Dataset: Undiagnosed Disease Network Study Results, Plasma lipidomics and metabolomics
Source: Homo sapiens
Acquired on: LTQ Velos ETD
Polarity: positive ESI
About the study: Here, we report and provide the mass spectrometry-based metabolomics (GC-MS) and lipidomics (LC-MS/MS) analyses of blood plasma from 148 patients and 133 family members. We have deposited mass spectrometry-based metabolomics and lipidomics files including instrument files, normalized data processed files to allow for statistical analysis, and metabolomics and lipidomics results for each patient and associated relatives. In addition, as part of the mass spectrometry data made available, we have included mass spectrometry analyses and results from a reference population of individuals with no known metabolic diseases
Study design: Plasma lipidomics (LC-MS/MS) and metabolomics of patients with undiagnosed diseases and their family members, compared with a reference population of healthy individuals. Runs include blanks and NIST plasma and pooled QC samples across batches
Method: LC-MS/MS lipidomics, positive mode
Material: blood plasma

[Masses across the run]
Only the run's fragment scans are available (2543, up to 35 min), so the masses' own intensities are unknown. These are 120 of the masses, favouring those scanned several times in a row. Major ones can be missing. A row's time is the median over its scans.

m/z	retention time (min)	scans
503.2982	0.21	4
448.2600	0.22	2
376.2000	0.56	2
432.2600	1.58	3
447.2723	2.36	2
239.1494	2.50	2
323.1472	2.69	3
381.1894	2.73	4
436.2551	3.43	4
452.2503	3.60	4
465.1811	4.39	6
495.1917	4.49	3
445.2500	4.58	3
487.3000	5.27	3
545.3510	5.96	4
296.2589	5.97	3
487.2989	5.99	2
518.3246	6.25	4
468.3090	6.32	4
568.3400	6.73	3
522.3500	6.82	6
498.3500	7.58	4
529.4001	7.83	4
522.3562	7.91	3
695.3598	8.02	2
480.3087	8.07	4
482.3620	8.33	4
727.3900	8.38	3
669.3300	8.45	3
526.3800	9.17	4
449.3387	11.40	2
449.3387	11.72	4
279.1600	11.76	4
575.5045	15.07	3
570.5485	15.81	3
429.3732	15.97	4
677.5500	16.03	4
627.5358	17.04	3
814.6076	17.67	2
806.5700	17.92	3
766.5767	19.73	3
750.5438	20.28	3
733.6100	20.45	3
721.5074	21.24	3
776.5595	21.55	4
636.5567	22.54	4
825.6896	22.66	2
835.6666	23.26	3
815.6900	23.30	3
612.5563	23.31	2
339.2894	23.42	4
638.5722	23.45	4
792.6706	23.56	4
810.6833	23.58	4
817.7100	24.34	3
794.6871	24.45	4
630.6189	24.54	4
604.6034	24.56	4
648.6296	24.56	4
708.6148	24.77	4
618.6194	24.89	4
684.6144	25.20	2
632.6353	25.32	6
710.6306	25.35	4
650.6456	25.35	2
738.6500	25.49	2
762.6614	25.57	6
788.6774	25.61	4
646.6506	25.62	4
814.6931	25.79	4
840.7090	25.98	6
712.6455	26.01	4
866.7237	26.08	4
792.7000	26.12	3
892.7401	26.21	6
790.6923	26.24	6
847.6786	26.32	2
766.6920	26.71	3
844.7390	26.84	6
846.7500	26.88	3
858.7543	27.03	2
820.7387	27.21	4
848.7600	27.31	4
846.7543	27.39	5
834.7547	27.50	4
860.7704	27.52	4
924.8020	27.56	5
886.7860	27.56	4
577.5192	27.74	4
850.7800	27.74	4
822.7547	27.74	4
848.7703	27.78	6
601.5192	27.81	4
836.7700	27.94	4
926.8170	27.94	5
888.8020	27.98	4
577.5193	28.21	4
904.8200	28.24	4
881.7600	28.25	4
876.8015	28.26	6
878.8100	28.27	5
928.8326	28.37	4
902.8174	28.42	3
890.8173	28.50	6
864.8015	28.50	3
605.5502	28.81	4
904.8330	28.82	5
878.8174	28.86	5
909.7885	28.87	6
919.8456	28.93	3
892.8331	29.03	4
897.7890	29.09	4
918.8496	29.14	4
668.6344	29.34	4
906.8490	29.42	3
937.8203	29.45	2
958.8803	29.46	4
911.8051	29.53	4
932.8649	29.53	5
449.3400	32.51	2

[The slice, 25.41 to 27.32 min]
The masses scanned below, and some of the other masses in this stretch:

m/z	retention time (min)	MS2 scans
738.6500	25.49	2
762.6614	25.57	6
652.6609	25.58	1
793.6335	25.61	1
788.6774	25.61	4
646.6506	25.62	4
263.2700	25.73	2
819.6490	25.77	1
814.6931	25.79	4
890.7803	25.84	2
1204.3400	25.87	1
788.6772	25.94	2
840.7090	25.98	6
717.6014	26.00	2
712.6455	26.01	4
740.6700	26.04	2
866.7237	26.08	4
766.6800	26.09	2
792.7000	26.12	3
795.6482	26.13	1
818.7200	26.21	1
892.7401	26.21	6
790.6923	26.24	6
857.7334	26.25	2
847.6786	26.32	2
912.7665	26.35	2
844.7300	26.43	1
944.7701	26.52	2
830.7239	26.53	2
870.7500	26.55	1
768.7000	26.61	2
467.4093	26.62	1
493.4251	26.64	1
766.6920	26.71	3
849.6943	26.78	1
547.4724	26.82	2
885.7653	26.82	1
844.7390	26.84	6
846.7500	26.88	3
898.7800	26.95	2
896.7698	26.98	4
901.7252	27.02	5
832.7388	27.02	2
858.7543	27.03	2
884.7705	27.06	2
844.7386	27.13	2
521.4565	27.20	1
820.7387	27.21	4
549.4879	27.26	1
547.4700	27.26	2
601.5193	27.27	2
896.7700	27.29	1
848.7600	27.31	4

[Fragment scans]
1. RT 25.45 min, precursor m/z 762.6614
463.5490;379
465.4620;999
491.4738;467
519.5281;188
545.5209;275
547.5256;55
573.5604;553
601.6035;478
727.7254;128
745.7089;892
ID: Ion formula C47H88NO6+; adduct and structure open. This scan alone may not settle the call.

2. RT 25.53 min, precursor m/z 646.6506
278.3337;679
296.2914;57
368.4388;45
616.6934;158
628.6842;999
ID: Ion formula C43H84NO2+; adduct and structure open. This scan alone may not settle the call. Some main peaks are unassigned, so the spectrum may be mixed.

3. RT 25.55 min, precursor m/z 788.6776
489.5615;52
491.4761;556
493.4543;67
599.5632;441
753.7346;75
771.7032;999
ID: Tentative composition C49H90NO6+. Some main peaks are unassigned, so the spectrum may be mixed.

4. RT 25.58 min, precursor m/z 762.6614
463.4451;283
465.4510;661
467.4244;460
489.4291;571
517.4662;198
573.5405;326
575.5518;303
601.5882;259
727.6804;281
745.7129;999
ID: Ion formula C47H88NO6+; adduct and structure open. This scan alone may not settle the call.

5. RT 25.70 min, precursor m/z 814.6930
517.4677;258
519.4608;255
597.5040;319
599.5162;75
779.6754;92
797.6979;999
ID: Tentative composition C51H92NO6+. This scan alone may not settle the call. Some main peaks are unassigned, so the spectrum may be mixed.

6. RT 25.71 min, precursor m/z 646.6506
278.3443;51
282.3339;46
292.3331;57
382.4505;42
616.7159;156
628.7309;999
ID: Ion formula C43H84NO2+; adduct and structure open. This scan alone may not settle the call. Some main peaks are unassigned, so the spectrum may be mixed.

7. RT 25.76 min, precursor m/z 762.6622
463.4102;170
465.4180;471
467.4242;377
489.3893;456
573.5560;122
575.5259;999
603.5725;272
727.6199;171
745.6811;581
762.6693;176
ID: Tentative composition C47H88NO6+.

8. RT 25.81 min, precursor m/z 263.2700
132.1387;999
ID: Tentative composition C14H35N2O2+.
Assigned peaks: 132.1387: C7H18NO+

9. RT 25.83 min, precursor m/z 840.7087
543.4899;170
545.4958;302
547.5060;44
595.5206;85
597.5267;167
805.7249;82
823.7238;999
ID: Ion formula C53H94NO6+; adduct and structure open. This scan alone may not settle the call. Some main peaks are unassigned, so the spectrum may be mixed.

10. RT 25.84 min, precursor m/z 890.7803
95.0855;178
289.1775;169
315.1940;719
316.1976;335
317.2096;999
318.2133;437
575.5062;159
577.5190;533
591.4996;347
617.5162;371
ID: Tentative composition C55H104NO7+.

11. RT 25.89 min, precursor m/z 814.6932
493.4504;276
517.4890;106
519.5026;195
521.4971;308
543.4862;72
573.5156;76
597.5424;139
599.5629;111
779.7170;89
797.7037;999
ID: Tentative composition C51H92NO6+. This scan alone may not settle the call.

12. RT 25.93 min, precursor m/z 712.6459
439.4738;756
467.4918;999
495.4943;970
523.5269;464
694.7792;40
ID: Tentative composition C43H86NO6+. This scan alone may not settle the call.

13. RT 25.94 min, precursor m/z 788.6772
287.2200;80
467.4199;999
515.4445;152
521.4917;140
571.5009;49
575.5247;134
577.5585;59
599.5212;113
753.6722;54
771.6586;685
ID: Tentative composition C49H90NO6+.

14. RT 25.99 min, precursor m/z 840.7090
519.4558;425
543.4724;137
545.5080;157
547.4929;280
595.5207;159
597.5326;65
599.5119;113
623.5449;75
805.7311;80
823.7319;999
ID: Tentative composition C53H94NO6+.

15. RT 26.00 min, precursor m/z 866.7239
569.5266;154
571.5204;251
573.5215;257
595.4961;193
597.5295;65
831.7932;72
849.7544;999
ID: Tentative composition C55H96NO6+. Some main peaks are unassigned, so the spectrum may be mixed.

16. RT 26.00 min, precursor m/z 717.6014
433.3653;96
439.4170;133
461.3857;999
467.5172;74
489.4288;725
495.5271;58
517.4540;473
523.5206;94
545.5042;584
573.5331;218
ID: Likely formula C43H82O6 ([M+Na]+, ion C43H82NaO6+). Class: Glycerolipids. This scan alone may not settle the call.
Assigned peaks: 433.3653: C26H50NaO3+; 439.4170: C28H55O3+; 461.3857: C26H53O6+; 467.5172: C32H67O+

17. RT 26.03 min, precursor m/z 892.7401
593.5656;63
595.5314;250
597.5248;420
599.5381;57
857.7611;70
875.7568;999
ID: Tentative composition C57H98NO6+. This scan alone may not settle the call. Some main peaks are unassigned, so the spectrum may be mixed.

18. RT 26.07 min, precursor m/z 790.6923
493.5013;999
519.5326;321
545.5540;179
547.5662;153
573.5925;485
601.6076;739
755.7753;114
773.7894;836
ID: Ion formula C49H92NO6+; adduct and structure open. This scan alone may not settle the call.

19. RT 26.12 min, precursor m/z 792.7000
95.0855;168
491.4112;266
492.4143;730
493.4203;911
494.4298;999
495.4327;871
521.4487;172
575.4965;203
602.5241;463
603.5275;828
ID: Tentative composition C49H92NO6+. The selected precursor is its M+2 isotope peak.

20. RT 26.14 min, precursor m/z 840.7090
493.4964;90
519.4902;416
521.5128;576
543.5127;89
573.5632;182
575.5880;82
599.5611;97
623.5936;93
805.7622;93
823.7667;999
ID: Tentative composition C53H94NO6+.

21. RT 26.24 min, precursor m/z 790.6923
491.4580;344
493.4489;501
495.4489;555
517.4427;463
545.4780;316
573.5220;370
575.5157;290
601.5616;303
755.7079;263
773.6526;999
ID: Ion formula C49H92NO6+; adduct and structure open. This scan alone may not settle the call.

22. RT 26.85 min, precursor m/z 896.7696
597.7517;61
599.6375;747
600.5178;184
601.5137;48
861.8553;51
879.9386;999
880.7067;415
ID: Tentative composition C57H102NO6+. Some main peaks are unassigned, so the spectrum may be mixed.

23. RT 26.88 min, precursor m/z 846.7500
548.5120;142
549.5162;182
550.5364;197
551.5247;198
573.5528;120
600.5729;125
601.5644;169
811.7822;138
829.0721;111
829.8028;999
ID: Tentative composition C53H100NO6+. This scan alone may not settle the call. Some main peaks are unassigned, so the spectrum may be mixed.

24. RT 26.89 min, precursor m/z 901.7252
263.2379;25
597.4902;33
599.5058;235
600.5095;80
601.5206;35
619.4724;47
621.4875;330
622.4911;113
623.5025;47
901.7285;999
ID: Tentative composition C57H98NaO6+.
Assigned peaks: 263.2379: C18H31O+; 597.4902: C39H65O4+; 599.5058: C39H67O4+; 901.7285: precursor

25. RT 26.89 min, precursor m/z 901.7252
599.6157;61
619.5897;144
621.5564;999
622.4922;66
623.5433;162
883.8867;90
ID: Tentative composition C57H98NaO6+.
Assigned peaks: 599.6157: C42H79O+; 621.5564: C41H74NaO2+; 623.5433: C42H71O3+

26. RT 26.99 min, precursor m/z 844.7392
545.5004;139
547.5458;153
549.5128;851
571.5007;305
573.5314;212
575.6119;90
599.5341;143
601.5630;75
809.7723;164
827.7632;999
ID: Tentative composition C53H98NO6+.

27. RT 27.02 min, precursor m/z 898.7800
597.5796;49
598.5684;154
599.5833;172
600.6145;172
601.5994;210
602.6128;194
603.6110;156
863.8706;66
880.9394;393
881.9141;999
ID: Ion formula C57H102NO6+; adduct and structure open. The selected precursor is its M+2 isotope peak.

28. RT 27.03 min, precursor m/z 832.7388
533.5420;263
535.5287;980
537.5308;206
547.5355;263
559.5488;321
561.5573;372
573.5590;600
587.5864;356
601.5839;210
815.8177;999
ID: Tentative composition C52H98NO6+.

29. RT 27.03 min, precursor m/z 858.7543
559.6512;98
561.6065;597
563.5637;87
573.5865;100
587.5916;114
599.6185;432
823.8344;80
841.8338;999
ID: Ion formula C54H100NO6+; adduct and structure open. This scan alone may not settle the call.

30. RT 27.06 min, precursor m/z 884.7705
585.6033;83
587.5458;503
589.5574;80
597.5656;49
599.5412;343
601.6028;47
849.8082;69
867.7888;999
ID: Tentative composition C56H102NO6+. Some main peaks are unassigned, so the spectrum may be mixed.

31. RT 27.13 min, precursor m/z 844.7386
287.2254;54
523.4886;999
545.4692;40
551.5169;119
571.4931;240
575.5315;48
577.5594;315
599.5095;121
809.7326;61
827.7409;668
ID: Ion formula C53H98NO6+; adduct and structure open. Class: Glycerolipids. This scan alone may not settle the call.
Assigned peaks: 523.4886: C37H63O+; 551.5169: C39H67O+; 571.4931: C34H67O6+; 827.7409: C53H97NO5+•

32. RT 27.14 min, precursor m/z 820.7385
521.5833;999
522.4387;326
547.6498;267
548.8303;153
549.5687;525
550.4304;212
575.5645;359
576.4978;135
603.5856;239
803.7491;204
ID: Ion formula C51H98NO6+; adduct and structure open. This scan alone may not settle the call.

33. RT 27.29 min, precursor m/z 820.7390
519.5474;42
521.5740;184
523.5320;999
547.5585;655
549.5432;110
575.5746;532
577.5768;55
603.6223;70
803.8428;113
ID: Tentative composition C51H98NO6+. This scan alone may not settle the call.
Assigned peaks: 575.5746: C39H75O2+

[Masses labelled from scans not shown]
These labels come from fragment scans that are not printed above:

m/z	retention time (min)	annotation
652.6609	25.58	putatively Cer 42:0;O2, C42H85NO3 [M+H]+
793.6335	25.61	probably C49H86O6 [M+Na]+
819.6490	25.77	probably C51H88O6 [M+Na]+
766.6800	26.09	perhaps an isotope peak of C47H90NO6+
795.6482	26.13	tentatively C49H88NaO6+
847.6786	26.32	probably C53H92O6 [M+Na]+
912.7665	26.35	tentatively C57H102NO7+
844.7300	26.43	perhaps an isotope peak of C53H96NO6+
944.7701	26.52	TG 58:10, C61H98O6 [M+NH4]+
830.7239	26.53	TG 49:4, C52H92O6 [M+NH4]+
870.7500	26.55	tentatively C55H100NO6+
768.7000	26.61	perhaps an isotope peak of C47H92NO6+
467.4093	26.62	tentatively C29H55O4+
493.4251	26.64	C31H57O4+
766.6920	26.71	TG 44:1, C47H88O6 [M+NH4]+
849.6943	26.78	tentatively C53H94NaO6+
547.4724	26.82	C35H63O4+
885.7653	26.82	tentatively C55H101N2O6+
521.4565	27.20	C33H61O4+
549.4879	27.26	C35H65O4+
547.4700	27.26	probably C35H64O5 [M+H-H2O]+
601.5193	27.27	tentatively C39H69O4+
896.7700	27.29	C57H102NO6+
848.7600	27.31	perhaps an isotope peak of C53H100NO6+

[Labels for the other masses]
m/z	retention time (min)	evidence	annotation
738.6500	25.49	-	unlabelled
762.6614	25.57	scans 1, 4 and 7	probably C47H88NO6+
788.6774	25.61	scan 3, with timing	probably [M+NH4]+ of the molecule that gives 793.6335 (C49H86O6)
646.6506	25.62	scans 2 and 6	probably C43H84NO2+ (the spectrum may be mixed)
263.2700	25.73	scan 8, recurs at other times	tentatively C14H35N2O2+ (perhaps background, or a peak's tail)
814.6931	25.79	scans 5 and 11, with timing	probably [M+NH4]+ of the molecule that gives 819.6490 (C51H88O6)
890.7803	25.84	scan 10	tentatively C55H104NO7+
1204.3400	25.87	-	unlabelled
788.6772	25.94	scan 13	tentatively C49H90NO6+
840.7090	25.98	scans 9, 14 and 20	probably C53H94NO6+ (the spectrum may be mixed)
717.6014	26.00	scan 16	probably C43H82O6 [M+Na]+
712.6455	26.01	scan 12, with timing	probably [M+NH4]+ of the molecule that gives 717.6014 (C43H82O6)
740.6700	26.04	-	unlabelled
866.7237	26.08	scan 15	tentatively C55H96NO6+ (the spectrum may be mixed)
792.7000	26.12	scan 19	perhaps an isotope peak of C49H92NO6+
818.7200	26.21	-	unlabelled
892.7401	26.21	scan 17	tentatively C57H98NO6+ (the spectrum may be mixed)
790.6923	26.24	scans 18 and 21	probably C49H92NO6+
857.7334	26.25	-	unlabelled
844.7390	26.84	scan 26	tentatively C53H98NO6+
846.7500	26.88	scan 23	tentatively C53H100NO6+ (the spectrum may be mixed)
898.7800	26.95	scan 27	perhaps an isotope peak of C57H102NO6+
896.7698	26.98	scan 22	tentatively C57H102NO6+ (the spectrum may be mixed)
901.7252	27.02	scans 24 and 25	tentatively C57H98NaO6+
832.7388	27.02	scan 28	tentatively C52H98NO6+
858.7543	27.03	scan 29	probably C54H100NO6+
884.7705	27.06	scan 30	tentatively C56H102NO6+ (the spectrum may be mixed)
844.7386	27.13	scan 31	probably C53H98NO6+
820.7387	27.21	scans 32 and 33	probably C51H98NO6+

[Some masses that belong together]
- At 25.61 min, 2 masses probably come from one molecule, C49H86O6: 793.6335 [M+Na]+ and 788.6774 [M+NH4]+.
- At 25.77 min, 2 masses probably come from one molecule, C51H88O6: 819.6490 [M+Na]+ and 814.6931 [M+NH4]+.
- At 26.00 min, 2 masses probably come from one molecule, C43H82O6: 717.6014 [M+Na]+ and 712.6455 [M+NH4]+.